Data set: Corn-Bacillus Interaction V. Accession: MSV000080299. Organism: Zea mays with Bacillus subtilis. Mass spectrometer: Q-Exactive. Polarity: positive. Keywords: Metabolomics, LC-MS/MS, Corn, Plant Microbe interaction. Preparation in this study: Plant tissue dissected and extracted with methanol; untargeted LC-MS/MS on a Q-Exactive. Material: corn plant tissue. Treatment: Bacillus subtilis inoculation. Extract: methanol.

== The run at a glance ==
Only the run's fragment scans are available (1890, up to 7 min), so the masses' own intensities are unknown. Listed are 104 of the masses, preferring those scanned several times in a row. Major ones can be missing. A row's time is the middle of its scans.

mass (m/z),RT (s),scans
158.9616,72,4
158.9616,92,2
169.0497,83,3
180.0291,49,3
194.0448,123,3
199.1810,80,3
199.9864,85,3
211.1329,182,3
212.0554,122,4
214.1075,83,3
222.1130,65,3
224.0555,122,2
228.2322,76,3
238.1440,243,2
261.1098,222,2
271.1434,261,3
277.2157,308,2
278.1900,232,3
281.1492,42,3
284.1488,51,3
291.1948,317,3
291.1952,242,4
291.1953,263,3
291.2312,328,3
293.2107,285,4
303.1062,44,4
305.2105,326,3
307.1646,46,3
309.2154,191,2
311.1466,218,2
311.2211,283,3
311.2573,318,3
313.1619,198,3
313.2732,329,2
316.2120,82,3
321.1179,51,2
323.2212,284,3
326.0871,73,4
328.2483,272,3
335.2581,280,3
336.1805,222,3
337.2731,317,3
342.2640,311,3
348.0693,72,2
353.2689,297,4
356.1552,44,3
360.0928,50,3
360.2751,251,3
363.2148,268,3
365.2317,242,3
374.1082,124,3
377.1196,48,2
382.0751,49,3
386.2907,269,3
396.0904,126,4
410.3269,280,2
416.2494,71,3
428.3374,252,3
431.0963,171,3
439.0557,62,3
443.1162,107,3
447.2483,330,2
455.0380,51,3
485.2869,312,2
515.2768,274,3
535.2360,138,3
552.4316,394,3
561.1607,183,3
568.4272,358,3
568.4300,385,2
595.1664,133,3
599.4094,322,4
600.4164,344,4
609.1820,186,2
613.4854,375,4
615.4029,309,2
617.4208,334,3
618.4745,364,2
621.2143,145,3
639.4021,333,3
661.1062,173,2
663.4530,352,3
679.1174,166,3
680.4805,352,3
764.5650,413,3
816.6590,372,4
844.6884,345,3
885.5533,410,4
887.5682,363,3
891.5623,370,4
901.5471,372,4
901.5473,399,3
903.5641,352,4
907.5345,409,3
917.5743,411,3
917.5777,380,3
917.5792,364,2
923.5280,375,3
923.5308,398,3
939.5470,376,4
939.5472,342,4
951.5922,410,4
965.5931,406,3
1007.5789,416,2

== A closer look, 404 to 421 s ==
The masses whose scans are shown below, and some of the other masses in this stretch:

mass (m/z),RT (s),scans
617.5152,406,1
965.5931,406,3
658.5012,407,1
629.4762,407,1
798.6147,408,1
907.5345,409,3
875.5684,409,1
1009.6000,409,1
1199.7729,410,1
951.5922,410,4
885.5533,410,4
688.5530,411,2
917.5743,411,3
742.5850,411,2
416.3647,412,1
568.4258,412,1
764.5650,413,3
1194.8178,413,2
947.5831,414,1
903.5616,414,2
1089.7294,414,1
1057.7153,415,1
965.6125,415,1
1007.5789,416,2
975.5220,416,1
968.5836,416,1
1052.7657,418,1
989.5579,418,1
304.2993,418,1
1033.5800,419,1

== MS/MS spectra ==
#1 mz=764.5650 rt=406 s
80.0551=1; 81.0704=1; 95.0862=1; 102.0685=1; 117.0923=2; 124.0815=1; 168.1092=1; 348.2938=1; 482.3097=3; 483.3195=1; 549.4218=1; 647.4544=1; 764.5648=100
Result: Probably HexCer 36:2;O3, C42H79NO9, as [M+Na]+. A better scan would help confirm this.
Peaks:
  764.5648 = precursor
  95.0862 = C7H11+
  81.0704 = C6H9+

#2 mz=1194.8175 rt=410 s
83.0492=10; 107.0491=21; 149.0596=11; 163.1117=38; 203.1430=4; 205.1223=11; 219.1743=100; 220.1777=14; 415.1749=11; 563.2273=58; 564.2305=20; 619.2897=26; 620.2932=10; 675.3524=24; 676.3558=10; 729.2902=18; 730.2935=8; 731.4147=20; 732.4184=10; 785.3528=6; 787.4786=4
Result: Likely Antioxidant 1010, CC(C)(C)c1cc(CCC(=O)OCC(COC(=O)CCc2cc(C(C)(C)C)c(O)c(C(C)(C)C)c2)(COC(=O)CCc2cc(C(C)(C)C)c(O)c(C(C)(C)C)c2)COC(=O)CCc2cc(C(C)(C)C)c(O)c(C(C)(C)C)c2)cc(C(C)(C)C)c1O (C73H108O12, [M+NH4]+).
Candidates for C73H108O12 [M+NH4]+, with the chance of each:
  Antioxidant 1010, CC(C)(C)c1cc(CCC(=O)OCC(COC(=O)CCc2cc(C(C)(C)C)c(O)c(C(C)(C)C)c2)(COC(=O)CCc2cc(C(C)(C)C)c(O)c(C(C)(C)C)c2)COC(=O)CCc2cc(C(C)(C)C)c(O)c(C(C)(C)C)c2)cc(C(C)(C)C)c1O 84%
  other 16%
Peaks:
  787.4786 = C48H67O9+
  785.3528 = C45H53O12+
  731.4147 = C44H59O9+
  729.2902 = C41H45O12+
  675.3524 = C40H51O9+
  415.1749 = C23H27O7+
  219.1743 = C15H23O+ from *Cc1cc(C(C)(C)C)c(O)c(C(C)(C)C)c1
  205.1223 = C13H17O2+
  203.1430 = C14H19O+
  163.1117 = C11H15O+
  149.0596 = C9H9O2+
  107.0491 = C7H7O+ hydroxybenzyl
  83.0492 = C5H7O+

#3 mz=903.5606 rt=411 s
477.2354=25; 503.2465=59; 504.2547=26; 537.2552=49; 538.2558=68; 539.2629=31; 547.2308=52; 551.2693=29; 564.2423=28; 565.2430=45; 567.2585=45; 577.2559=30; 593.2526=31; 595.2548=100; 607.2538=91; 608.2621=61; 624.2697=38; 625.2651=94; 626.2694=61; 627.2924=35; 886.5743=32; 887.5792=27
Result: Ion C55H75N4O7+, likely [M+H]+ of C55H74N4O7; structure open. A better scan would help confirm this.
Candidates for C55H74N4O7 [M+H]+, with the chance of each:
  C=Cc1c(C)c2cc3nc(c4c5nc(cc6[nH]c(cc1[nH]2)c(C)c6CC)C(C)=C5C(=O)OC4(O)C(=O)OC)C(CCC(=O)OCC=C(C)CCCC(C)CCCC(C)CCCC(C)C)C3C 9%
  CCC1=C(C)C2=NC1=CC1=C(C)C3=C(O)C(O)(C(=O)OC)C(=C4NC(=CC5=NC(=C2)C(C(C)=O)=C5C)C(C)C4CCC(=O)OCC=C(C)CCCC(C)CCCC(C)CCCC(C)C)C3=N1 5%
  other 86%
Peaks:
  627.2924 = C36H41N3O7+•
  625.2651 = C35H37N4O7+
  624.2697 = C36H38N3O7+
  608.2621 = C37H38NO7+
  607.2538 = C35H35N4O6+
  595.2548 = C34H35N4O6+
  593.2526 = C37H37O7+
  577.2559 = C37H37O6+
  567.2585 = C33H35N4O5+
  565.2430 = C33H33N4O5+
  551.2693 = C35H37NO5+•
  504.2547 = C34H34NO3+
  503.2465 = C32H31N4O2+

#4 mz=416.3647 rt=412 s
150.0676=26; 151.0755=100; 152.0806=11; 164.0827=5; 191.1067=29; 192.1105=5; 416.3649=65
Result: Tentative formulas, best first: C24H51NO2P+ 0.11.

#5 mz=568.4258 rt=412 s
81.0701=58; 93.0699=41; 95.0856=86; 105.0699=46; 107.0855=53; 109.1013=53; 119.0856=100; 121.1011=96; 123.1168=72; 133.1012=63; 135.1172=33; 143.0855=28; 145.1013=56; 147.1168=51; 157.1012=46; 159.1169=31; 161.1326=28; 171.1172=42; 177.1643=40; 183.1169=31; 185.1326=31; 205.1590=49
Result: Low-mass fragments fit 171.1172 C13H15+, 161.1326 C12H17+, 159.1169 C12H15+, 157.1012 C12H13+, 147.1168 C11H15+, 145.1013 C11H13+, 143.0855 C11H11+, 135.1172 C10H15+, 133.1012 C10H13+, 123.1168 C9H15+, 121.1011 C9H13+, 119.0856 C9H11+, 109.1013 C8H13+, 107.0855 C8H11+, 105.0699 C8H9+, 95.0856 C7H11+, 93.0699 C7H9+, 81.0701 C6H9+.

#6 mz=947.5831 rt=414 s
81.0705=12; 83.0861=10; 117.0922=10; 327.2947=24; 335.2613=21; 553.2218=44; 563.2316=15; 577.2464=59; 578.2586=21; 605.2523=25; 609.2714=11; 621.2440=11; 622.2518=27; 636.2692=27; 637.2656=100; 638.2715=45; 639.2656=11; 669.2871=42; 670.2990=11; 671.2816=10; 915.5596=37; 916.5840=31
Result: Mass differences fit CH4O to 915.5596. Low-mass fragments fit 83.0861 C6H11+, 81.0705 C6H9+.

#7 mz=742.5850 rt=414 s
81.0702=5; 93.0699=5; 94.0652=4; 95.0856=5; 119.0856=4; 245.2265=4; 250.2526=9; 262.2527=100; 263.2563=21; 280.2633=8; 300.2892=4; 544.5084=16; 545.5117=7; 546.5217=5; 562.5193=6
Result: Appears at about the same time as scan 1, and together they fit one molecule, C42H79NO9, as [M+Na]+ there and [M+H]+ here. [M+H]+ of HexCer 36:2;O3, C42H79NO9.
Peaks:
  562.5193 = C36H68NO3+ (C6H12O6 lost)
  546.5217 = C36H68NO2+ (C6H12O7 lost)
  544.5084 = C36H66NO2+ (C6H14O7 lost)
  300.2892 = C18H38NO2+
  280.2633 = C18H34NO+
  262.2527 = C18H32N+
  250.2526 = C17H32N+
  245.2265 = C18H29+
  119.0856 = C9H11+
  95.0856 = C7H11+
  94.0652 = C6H8N+
  93.0699 = C7H9+
  81.0702 = C6H9+

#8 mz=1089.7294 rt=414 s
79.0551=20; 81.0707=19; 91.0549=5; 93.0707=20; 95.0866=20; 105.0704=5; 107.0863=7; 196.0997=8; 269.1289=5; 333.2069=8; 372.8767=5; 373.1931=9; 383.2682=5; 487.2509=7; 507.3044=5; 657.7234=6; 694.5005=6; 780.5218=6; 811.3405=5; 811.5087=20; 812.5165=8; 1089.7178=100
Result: Low-mass fragments fit 107.0863 C8H11+, 105.0704 C8H9+, 95.0866 C7H11+, 93.0707 C7H9+, 91.0549 C7H7+, 81.0707 C6H9+, 79.0551 C6H7+.

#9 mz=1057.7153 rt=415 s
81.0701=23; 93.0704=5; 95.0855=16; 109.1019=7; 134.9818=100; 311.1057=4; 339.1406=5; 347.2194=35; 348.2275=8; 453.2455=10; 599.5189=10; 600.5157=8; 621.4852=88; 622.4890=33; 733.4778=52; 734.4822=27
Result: Low-mass fragments fit 109.1019 C8H13+, 95.0855 C7H11+, 81.0701 C6H9+.

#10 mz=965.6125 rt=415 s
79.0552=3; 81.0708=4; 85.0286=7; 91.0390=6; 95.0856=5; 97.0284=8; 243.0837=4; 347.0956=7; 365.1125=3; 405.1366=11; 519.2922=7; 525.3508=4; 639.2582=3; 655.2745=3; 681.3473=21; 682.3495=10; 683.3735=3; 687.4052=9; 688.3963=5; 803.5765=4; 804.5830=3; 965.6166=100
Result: Best ion formula, uncertain: C51H91NaO13P+. A better scan would help confirm this.
Peaks:
  965.6166 = precursor
  639.2582 = C29H45NaO12P+
  243.0837 = C9H16NaO6+
  97.0284 = C5H5O2+
  95.0856 = C7H11+
  91.0390 = C3H7O3+
  85.0286 = C4H5O2+
  81.0708 = C6H9+
  79.0552 = C6H7+

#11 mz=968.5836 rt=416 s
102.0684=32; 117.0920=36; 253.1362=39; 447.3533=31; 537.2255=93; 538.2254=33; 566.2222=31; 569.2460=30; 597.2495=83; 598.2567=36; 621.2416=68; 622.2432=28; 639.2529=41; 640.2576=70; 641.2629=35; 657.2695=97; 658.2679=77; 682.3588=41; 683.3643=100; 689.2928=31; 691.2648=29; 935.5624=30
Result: Low-mass fragments fit 117.0920 C6H13O2+.

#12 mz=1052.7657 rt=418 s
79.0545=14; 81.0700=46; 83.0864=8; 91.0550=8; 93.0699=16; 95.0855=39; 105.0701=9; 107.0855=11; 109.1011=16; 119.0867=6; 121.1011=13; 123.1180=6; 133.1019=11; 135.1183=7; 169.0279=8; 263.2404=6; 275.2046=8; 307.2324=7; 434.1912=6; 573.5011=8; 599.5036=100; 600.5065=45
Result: Low-mass fragments fit 133.1019 C10H13+, 121.1011 C9H13+, 109.1011 C8H13+, 107.0855 C8H11+, 105.0701 C8H9+, 95.0855 C7H11+, 93.0699 C7H9+, 91.0550 C7H7+, 83.0864 C6H11+, 81.0700 C6H9+, 79.0545 C6H7+.

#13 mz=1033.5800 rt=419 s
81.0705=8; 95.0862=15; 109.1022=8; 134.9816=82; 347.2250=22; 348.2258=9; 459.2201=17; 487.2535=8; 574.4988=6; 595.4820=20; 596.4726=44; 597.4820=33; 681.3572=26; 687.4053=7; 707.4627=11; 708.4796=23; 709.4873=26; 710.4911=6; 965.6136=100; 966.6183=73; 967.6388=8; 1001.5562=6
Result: Low-mass fragments fit 109.1022 C8H13+, 95.0862 C7H11+, 81.0705 C6H9+.

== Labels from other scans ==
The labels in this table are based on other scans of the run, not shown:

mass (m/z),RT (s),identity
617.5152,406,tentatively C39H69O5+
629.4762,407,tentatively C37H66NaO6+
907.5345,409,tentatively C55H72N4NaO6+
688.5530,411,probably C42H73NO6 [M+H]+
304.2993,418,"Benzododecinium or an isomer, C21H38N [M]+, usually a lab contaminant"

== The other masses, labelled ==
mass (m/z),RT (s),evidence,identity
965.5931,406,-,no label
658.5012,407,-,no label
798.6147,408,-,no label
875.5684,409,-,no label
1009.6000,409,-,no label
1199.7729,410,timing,"probably [M+Na]+ of the molecule that gives 1194.8178 (likely Antioxidant 1010), usually a lab contaminant"
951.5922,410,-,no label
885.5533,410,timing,probably [M+H-H2O]+ of the molecule that gives 903.5616 (C55H74N4O7)
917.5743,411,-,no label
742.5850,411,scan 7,"HexCer 36:2;O3, C42H79NO9 [M+H]+"
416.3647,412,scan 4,no label
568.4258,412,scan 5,no label
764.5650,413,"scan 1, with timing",probably [M+Na]+ of the molecule that gives 742.5850 (HexCer 36:2;O3)
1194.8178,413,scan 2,"likely Antioxidant 1010, C73H108O12 [M+NH4]+, usually a lab contaminant"
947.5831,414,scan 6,no label
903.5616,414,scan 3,probably C55H74N4O7 [M+H]+
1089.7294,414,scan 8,no label
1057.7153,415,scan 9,no label
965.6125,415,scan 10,tentatively C51H91NaO13P+
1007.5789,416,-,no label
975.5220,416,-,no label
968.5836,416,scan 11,no label
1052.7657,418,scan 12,no label
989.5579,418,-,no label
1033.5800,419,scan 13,no label

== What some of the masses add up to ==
- At 411 s, 2 masses probably come from one molecule, HexCer 36:2;O3 (C42H79NO9): 742.5850 [M+H]+ and 764.5650 [M+Na]+.
- At 413 s, 2 masses probably come from one molecule, likely Antioxidant 1010 (C73H108O12), usually a lab contaminant: 1194.8178 [M+NH4]+ and 1199.7729 [M+Na]+.
- At 414 s, 2 masses probably come from one molecule, C55H74N4O7: 903.5616 [M+H]+ and 885.5533 [M+H-H2O]+.